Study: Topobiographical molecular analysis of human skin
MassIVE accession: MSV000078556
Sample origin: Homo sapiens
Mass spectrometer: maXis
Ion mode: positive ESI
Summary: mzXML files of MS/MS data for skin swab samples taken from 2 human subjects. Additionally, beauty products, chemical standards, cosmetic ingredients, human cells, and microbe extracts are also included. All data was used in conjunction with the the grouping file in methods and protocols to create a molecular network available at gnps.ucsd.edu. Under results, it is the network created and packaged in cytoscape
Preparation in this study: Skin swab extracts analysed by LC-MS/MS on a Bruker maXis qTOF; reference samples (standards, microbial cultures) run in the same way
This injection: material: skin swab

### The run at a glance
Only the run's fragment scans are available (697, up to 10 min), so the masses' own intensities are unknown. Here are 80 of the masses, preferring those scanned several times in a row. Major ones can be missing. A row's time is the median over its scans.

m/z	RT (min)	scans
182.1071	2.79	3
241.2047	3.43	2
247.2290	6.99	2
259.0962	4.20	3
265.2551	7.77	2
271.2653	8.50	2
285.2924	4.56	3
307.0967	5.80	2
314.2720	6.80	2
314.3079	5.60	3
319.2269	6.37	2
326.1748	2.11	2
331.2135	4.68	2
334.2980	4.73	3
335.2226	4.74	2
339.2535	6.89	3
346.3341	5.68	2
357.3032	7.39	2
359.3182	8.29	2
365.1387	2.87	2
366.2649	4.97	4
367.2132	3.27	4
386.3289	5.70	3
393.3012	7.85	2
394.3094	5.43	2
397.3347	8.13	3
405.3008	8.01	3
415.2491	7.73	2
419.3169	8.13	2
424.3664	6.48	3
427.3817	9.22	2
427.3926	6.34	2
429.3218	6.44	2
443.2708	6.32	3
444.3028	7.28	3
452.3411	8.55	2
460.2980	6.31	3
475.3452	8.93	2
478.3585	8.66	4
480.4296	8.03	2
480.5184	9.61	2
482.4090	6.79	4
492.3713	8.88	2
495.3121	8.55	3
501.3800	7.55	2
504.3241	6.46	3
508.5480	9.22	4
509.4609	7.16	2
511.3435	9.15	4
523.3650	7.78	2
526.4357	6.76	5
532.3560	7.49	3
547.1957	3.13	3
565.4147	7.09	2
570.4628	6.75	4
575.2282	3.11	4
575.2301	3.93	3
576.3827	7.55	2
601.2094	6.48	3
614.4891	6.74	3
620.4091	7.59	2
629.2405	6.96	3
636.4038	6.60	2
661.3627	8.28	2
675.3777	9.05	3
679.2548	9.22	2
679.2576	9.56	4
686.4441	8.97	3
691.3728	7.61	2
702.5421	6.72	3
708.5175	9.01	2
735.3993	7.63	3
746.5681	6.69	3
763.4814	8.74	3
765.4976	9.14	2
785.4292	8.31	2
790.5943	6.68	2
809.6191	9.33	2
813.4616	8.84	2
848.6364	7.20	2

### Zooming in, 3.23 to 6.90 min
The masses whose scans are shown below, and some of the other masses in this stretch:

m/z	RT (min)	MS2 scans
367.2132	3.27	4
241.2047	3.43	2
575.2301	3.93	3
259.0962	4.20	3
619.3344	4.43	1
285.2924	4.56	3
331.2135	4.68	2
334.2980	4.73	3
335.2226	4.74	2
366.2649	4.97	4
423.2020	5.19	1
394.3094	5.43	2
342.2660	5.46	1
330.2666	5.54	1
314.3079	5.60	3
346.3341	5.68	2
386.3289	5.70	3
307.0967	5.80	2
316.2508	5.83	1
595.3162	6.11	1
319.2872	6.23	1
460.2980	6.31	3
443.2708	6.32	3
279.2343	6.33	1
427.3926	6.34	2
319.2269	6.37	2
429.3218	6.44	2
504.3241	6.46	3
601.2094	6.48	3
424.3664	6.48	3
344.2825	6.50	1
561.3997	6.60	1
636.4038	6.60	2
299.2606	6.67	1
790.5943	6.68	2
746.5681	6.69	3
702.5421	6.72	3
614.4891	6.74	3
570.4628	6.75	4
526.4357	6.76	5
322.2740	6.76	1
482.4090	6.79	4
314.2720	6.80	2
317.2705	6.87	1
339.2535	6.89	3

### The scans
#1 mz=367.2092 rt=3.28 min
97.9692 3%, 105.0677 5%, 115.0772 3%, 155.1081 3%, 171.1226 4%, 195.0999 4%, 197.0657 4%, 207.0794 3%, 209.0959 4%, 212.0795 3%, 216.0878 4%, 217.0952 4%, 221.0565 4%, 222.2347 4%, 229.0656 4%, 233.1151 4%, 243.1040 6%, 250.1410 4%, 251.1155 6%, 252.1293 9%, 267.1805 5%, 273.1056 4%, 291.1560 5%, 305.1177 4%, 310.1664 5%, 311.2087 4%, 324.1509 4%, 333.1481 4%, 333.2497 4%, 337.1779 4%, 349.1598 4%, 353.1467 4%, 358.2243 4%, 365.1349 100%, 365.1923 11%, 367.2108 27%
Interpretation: Tentative composition C18H32NaO6+. The call may need more than this one scan. Some main peaks are unassigned, so the spectrum may be mixed.

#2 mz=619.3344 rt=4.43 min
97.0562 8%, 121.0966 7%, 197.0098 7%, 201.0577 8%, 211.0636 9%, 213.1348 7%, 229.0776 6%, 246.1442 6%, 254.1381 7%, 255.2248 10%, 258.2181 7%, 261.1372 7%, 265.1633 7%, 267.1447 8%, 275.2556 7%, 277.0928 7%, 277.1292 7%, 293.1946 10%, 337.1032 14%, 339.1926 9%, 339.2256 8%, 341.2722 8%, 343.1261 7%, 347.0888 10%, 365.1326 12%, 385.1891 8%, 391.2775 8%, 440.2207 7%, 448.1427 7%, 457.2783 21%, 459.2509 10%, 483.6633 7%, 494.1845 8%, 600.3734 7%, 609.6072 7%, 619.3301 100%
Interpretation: Tentative composition C28H52NaO13+. This ion alone may not settle the call.
Assigned peaks: 619.3301 C28H52NaO13+ (precursor); 391.2775 C22H40NaO4+; 347.0888 C12H20NaO10+; 293.1946 C14H29O6+; 277.1292 C12H21O7+; 277.0928 C11H17O8+; 275.2556 C16H35O3+; 267.1447 C11H23O7+; 265.1633 C12H25O6+; 201.0577 C5H13O8+

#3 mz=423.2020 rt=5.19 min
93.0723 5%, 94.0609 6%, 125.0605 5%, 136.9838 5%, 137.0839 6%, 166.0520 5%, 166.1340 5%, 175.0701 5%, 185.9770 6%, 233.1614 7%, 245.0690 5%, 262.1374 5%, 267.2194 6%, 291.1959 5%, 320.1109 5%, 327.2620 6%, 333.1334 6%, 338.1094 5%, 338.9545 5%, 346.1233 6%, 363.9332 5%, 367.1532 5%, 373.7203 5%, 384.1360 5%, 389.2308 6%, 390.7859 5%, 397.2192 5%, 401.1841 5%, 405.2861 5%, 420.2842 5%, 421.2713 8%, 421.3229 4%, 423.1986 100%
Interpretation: Tentative composition C20H32NaO8+. This ion alone may not settle the call.

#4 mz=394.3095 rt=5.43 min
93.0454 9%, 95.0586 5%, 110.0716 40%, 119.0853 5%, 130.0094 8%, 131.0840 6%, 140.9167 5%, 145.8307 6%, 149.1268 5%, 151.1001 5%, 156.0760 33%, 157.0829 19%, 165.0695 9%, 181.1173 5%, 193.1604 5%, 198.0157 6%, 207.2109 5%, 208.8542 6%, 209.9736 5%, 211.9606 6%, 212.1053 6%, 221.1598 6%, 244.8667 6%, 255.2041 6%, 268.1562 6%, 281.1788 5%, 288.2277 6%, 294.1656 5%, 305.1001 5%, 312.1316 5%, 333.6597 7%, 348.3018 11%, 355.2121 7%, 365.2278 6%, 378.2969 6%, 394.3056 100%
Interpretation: Tentatively C16:0 N-Acyl Histidine, CCCCCCCCCCCCCCCC(=O)NC(Cc1cnc[nH]1)C(=O)O or a related isomer (C22H39N3O3, [M+H]+). Likely class: Carboxylic acids and derivatives.
Ranked candidates for C22H39N3O3 [M+H]+: C16:0 N-Acyl Histidine, CCCCCCCCCCCCCCCC(=O)NC(Cc1cnc[nH]1)C(=O)O 25%; CCCCCCCCCCCCCC(=O)NC(Cc1cnc[nH]1)C(=O)OCC 7%; not listed 68%
Assigned peaks: 394.3056 C22H40N3O3+ (precursor); 348.3018 C21H38N3O+; 255.2041 C14H27N2O2+; 212.1053 C14H14NO+; 207.2109 C15H27+; 165.0695 C13H9+; 156.0760 C6H10N3O2+; 149.1268 C6H17N2O2+; 131.0840 C10H11+; 119.0853 C9H11+; 110.0716 C5H8N3+; 95.0586 C5H7N2+; 93.0454 C5H5N2+

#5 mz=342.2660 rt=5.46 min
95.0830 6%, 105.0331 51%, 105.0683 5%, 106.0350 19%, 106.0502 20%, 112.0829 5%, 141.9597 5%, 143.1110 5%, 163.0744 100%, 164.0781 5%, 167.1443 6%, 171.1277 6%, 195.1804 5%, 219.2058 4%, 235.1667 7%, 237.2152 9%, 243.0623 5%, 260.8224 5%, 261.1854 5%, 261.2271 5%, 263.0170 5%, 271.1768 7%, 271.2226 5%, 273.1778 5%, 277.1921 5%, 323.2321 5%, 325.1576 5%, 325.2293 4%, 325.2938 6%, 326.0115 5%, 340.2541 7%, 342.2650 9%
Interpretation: Tentative composition C19H36NO4+. This scan alone may not settle the call.
Assigned peaks: 342.2650 C19H36NO4+ (precursor); 271.2226 C16H31O3+; 261.1854 C17H25O2+; 163.0744 C10H11O2+; 106.0502 C3H8NO3+; 105.0683 C8H9+; 105.0331 C7H5O+

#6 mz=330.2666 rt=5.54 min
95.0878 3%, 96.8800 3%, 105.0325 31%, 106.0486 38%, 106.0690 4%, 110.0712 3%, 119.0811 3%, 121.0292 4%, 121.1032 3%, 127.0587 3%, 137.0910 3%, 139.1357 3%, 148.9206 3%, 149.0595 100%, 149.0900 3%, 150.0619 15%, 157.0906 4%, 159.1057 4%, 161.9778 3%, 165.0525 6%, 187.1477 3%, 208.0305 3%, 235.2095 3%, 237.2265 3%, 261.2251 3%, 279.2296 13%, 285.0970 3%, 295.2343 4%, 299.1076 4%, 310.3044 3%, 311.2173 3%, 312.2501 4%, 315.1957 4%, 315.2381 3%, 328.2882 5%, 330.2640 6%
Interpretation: Tentative composition C18H36NO4+. This scan alone may not settle the call.
Assigned peaks: 330.2640 C18H36NO4+ (precursor); 312.2501 C18H34NO3+; 149.0595 C9H9O2+; 106.0486 C3H8NO3+; 105.0325 C7H5O+

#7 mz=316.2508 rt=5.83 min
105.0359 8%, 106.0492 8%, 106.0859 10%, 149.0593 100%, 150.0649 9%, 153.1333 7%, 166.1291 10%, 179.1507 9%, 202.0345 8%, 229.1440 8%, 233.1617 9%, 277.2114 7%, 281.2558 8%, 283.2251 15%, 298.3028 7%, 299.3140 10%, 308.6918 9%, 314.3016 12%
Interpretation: Tentative composition C17H34NO4+. This scan alone may not settle the call.
Assigned peaks: 229.1440 C12H21O4+; 149.0593 C9H9O2+; 106.0859 C4H12NO2+; 106.0492 C3H8NO3+

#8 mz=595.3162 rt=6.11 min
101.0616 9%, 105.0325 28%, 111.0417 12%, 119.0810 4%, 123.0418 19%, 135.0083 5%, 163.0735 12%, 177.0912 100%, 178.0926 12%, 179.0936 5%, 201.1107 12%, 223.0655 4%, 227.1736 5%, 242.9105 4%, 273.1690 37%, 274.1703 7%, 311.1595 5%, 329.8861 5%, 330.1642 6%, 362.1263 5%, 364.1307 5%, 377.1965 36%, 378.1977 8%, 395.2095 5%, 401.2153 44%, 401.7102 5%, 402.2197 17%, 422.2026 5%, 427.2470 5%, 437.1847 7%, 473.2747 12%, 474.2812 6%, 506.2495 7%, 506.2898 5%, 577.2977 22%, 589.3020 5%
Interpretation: Tentative composition C31H47O11+. This scan alone may not settle the call.
Assigned peaks: 577.2977 C31H45O10+; 473.2747 C24H41O9+; 401.2153 C20H33O8+; 377.1965 C21H29O6+; 311.1595 C20H23O3+; 273.1690 C14H25O5+; 201.1107 C10H17O4+; 177.0912 C11H13O2+; 163.0735 C10H11O2+; 123.0418 C7H7O2+; 111.0417 C6H7O2+; 105.0325 C7H5O+

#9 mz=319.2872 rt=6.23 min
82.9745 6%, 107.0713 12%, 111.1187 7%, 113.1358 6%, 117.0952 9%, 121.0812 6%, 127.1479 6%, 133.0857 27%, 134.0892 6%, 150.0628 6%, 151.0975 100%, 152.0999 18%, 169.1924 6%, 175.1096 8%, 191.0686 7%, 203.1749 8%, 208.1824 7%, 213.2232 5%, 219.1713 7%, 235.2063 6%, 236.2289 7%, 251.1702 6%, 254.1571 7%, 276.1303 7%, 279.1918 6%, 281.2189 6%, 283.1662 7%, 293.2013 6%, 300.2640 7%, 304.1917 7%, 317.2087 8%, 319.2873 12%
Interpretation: Likely formula C18H38O4 ([M+H]+, ion C18H39O4+). This scan alone may not settle the call.
Ranked candidates for C18H38O4 [M+H]+: Triethylene Glycol Monododecyl Ether, CCCCCCCCCCCCOCCOCCOCCO 11%; not listed 89%
Assigned peaks: 235.2063 C16H27O+; 169.1924 C12H25+; 151.0975 C6H15O4+; 127.1479 C9H19+; 107.0713 C4H11O3+

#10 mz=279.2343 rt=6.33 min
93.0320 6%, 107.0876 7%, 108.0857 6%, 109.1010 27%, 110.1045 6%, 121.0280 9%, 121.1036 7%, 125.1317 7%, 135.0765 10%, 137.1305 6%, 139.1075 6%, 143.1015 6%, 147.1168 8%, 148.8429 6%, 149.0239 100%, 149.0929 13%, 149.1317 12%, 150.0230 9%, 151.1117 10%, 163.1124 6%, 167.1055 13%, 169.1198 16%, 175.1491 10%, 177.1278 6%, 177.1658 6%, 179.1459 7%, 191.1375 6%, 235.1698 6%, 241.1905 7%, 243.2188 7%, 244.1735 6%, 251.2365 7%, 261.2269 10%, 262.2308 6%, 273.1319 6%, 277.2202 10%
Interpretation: Tentative composition C18H31O2+. This scan alone may not settle the call. Some main peaks are unassigned, so the spectrum may be mixed.

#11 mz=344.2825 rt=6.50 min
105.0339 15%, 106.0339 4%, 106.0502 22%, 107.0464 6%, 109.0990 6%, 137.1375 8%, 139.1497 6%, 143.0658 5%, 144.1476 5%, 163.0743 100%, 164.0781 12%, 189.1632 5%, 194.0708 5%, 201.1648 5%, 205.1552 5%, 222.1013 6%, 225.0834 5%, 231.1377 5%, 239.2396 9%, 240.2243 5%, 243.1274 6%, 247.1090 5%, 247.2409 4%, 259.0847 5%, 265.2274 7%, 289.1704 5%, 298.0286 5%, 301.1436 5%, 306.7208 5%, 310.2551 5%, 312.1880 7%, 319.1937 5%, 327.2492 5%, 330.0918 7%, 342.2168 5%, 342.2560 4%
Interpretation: Tentative composition C19H38NO4+. This scan alone may not settle the call.
Assigned peaks: 327.2492 C19H35O4+; 247.2409 C18H31+; 189.1632 C14H21+; 163.0743 C10H11O2+; 109.0990 C8H13+; 106.0502 C3H8NO3+; 105.0339 C7H5O+

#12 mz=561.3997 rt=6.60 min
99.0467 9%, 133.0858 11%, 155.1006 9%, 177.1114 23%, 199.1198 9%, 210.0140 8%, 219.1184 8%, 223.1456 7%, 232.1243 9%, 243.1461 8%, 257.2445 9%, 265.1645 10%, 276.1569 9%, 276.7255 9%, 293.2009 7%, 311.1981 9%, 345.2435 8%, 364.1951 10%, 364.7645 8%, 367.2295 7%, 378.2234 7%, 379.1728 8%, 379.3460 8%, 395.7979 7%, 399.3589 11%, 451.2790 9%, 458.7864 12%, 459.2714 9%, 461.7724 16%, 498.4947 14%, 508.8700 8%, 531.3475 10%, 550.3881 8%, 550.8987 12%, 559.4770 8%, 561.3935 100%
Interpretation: Tentative composition C28H58NaO9+. This ion alone may not settle the call.

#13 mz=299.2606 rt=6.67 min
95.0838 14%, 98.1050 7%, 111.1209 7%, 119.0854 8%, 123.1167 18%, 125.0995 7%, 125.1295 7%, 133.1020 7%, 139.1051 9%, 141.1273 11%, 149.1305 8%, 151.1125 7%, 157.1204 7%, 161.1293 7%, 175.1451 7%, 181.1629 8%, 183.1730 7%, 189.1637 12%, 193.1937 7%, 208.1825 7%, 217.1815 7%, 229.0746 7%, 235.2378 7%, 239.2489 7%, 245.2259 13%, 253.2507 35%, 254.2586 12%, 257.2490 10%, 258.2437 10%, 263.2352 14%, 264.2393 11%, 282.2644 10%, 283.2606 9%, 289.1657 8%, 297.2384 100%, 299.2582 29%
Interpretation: Tentative composition C18H35O3+.

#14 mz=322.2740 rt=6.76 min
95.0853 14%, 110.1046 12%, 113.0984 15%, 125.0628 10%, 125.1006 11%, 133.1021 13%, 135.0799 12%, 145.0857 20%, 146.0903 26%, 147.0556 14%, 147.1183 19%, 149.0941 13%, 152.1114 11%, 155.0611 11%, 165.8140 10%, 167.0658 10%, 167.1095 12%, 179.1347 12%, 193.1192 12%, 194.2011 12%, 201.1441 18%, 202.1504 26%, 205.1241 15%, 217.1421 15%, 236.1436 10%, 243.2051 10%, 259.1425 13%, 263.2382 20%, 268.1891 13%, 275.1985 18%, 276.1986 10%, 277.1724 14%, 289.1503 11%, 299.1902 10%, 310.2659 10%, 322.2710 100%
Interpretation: Tentative composition C20H36NO2+.

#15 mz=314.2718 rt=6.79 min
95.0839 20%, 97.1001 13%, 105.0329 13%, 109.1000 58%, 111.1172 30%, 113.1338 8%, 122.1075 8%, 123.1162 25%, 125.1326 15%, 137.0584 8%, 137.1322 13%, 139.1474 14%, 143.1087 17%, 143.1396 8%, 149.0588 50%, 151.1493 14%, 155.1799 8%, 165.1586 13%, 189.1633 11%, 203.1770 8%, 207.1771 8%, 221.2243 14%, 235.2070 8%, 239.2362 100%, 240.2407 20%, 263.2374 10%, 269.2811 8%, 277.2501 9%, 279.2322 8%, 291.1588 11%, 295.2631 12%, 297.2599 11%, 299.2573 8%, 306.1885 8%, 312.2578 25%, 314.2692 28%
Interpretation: Tentative composition C18H36NO3+.
Ranked candidates for C18H35NO3 [M+H]+: N-palmitoylglycine, CCCCCCCCCCCCCCCC(=O)NCC(=O)O 25%; not listed 75%
Assigned peaks: 314.2692 C18H36NO3+ (precursor); 279.2322 C18H31O2+; 239.2362 C16H31O+; 235.2070 C16H27O+; 221.2243 C16H29+; 203.1770 C15H23+; 155.1799 C11H23+; 139.1474 C10H19+; 137.1322 C10H17+; 137.0584 C8H9O2+; 125.1326 C9H17+; 123.1162 C9H15+; 111.1172 C8H15+; 109.1000 C8H13+; 105.0329 C7H5O+; 97.1001 C7H13+; 95.0839 C7H11+

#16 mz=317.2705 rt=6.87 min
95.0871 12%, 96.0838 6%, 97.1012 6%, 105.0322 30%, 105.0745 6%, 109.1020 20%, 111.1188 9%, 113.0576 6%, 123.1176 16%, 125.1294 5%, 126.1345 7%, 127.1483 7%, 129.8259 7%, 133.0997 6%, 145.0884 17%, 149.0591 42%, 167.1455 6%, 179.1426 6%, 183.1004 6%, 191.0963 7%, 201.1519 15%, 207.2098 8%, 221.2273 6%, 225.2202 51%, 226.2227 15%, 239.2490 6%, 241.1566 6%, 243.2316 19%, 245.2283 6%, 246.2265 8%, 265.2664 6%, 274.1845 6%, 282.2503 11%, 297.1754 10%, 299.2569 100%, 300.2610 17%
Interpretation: Tentatively the lipid MG 15:0 (C18H36O4, [M+H]+).
Assigned peaks: 299.2569 C18H35O3+; 243.2316 C15H31O2+; 225.2202 C15H29O+; 221.2273 C16H29+; 207.2098 C15H27+; 133.0997 C10H13+; 127.1483 C9H19+; 123.1176 C9H15+; 113.0576 C6H9O2+; 109.1020 C8H13+; 97.1012 C7H13+

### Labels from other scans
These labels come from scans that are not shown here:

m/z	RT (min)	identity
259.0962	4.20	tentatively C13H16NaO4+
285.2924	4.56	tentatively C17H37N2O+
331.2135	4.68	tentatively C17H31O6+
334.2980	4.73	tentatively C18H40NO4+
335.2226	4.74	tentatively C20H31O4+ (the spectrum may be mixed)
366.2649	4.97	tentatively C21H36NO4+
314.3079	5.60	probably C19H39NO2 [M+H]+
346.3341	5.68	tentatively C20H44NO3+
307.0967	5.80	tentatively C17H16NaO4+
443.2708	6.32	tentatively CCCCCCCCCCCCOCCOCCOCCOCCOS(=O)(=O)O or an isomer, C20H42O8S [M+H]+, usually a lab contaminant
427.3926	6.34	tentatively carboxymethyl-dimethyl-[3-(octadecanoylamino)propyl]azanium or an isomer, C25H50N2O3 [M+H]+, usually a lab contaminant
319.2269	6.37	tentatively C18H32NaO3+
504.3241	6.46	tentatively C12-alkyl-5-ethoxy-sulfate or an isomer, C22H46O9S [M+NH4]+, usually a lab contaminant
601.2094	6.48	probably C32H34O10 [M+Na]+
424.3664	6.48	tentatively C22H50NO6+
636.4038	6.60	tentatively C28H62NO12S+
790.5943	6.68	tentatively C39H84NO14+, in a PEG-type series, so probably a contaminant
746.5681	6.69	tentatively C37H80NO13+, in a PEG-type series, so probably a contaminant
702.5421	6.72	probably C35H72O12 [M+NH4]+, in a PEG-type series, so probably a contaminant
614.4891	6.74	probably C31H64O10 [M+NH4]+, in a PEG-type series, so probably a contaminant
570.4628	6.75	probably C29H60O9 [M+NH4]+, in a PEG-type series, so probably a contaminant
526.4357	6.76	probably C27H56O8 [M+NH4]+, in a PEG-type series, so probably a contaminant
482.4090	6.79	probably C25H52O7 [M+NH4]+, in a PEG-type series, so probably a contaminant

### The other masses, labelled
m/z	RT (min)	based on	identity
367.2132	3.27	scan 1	tentatively C18H32NaO6+ (the spectrum may be mixed)
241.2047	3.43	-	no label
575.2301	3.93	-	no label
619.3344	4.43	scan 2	tentatively C28H52NaO13+
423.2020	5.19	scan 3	tentatively C20H32NaO8+
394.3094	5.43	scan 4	tentatively C16:0 N-Acyl Histidine or an isomer, C22H39N3O3 [M+H]+
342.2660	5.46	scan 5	tentatively C19H36NO4+
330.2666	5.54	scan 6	tentatively C18H36NO4+
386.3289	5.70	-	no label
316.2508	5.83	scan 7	tentatively C17H34NO4+
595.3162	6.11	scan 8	tentatively C31H47O11+
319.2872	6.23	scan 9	probably C18H38O4 [M+H]+
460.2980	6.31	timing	probably [M+NH4]+ of the molecule that gives 443.2708 (tentatively CCCCCCCCCCCCOCCOCCOCCOCCOS(=O)(=O)O or an isomer), usually a lab contaminant
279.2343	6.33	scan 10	tentatively C18H31O2+ (the spectrum may be mixed)
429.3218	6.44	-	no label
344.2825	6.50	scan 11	tentatively C19H38NO4+
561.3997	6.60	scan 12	tentatively C28H58NaO9+
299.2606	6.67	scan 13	tentatively C18H35O3+
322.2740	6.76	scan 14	tentatively C20H36NO2+
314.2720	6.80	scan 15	tentatively C18H36NO3+
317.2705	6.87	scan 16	tentatively MG 15:0, C18H36O4 [M+H]+
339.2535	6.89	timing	probably [M+Na]+ of the molecule that gives 317.2705 (tentatively MG 15:0)

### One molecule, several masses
- At 6.32 min, 2 masses probably come from one molecule, tentatively CCCCCCCCCCCCOCCOCCOCCOCCOS(=O)(=O)O or an isomer (C20H42O8S), usually a lab contaminant: 443.2708 [M+H]+ and 460.2980 [M+NH4]+.
- At 6.87 min, 2 masses probably come from one molecule, tentatively MG 15:0 (C18H36O4): 317.2705 [M+H]+ and 339.2535 [M+Na]+.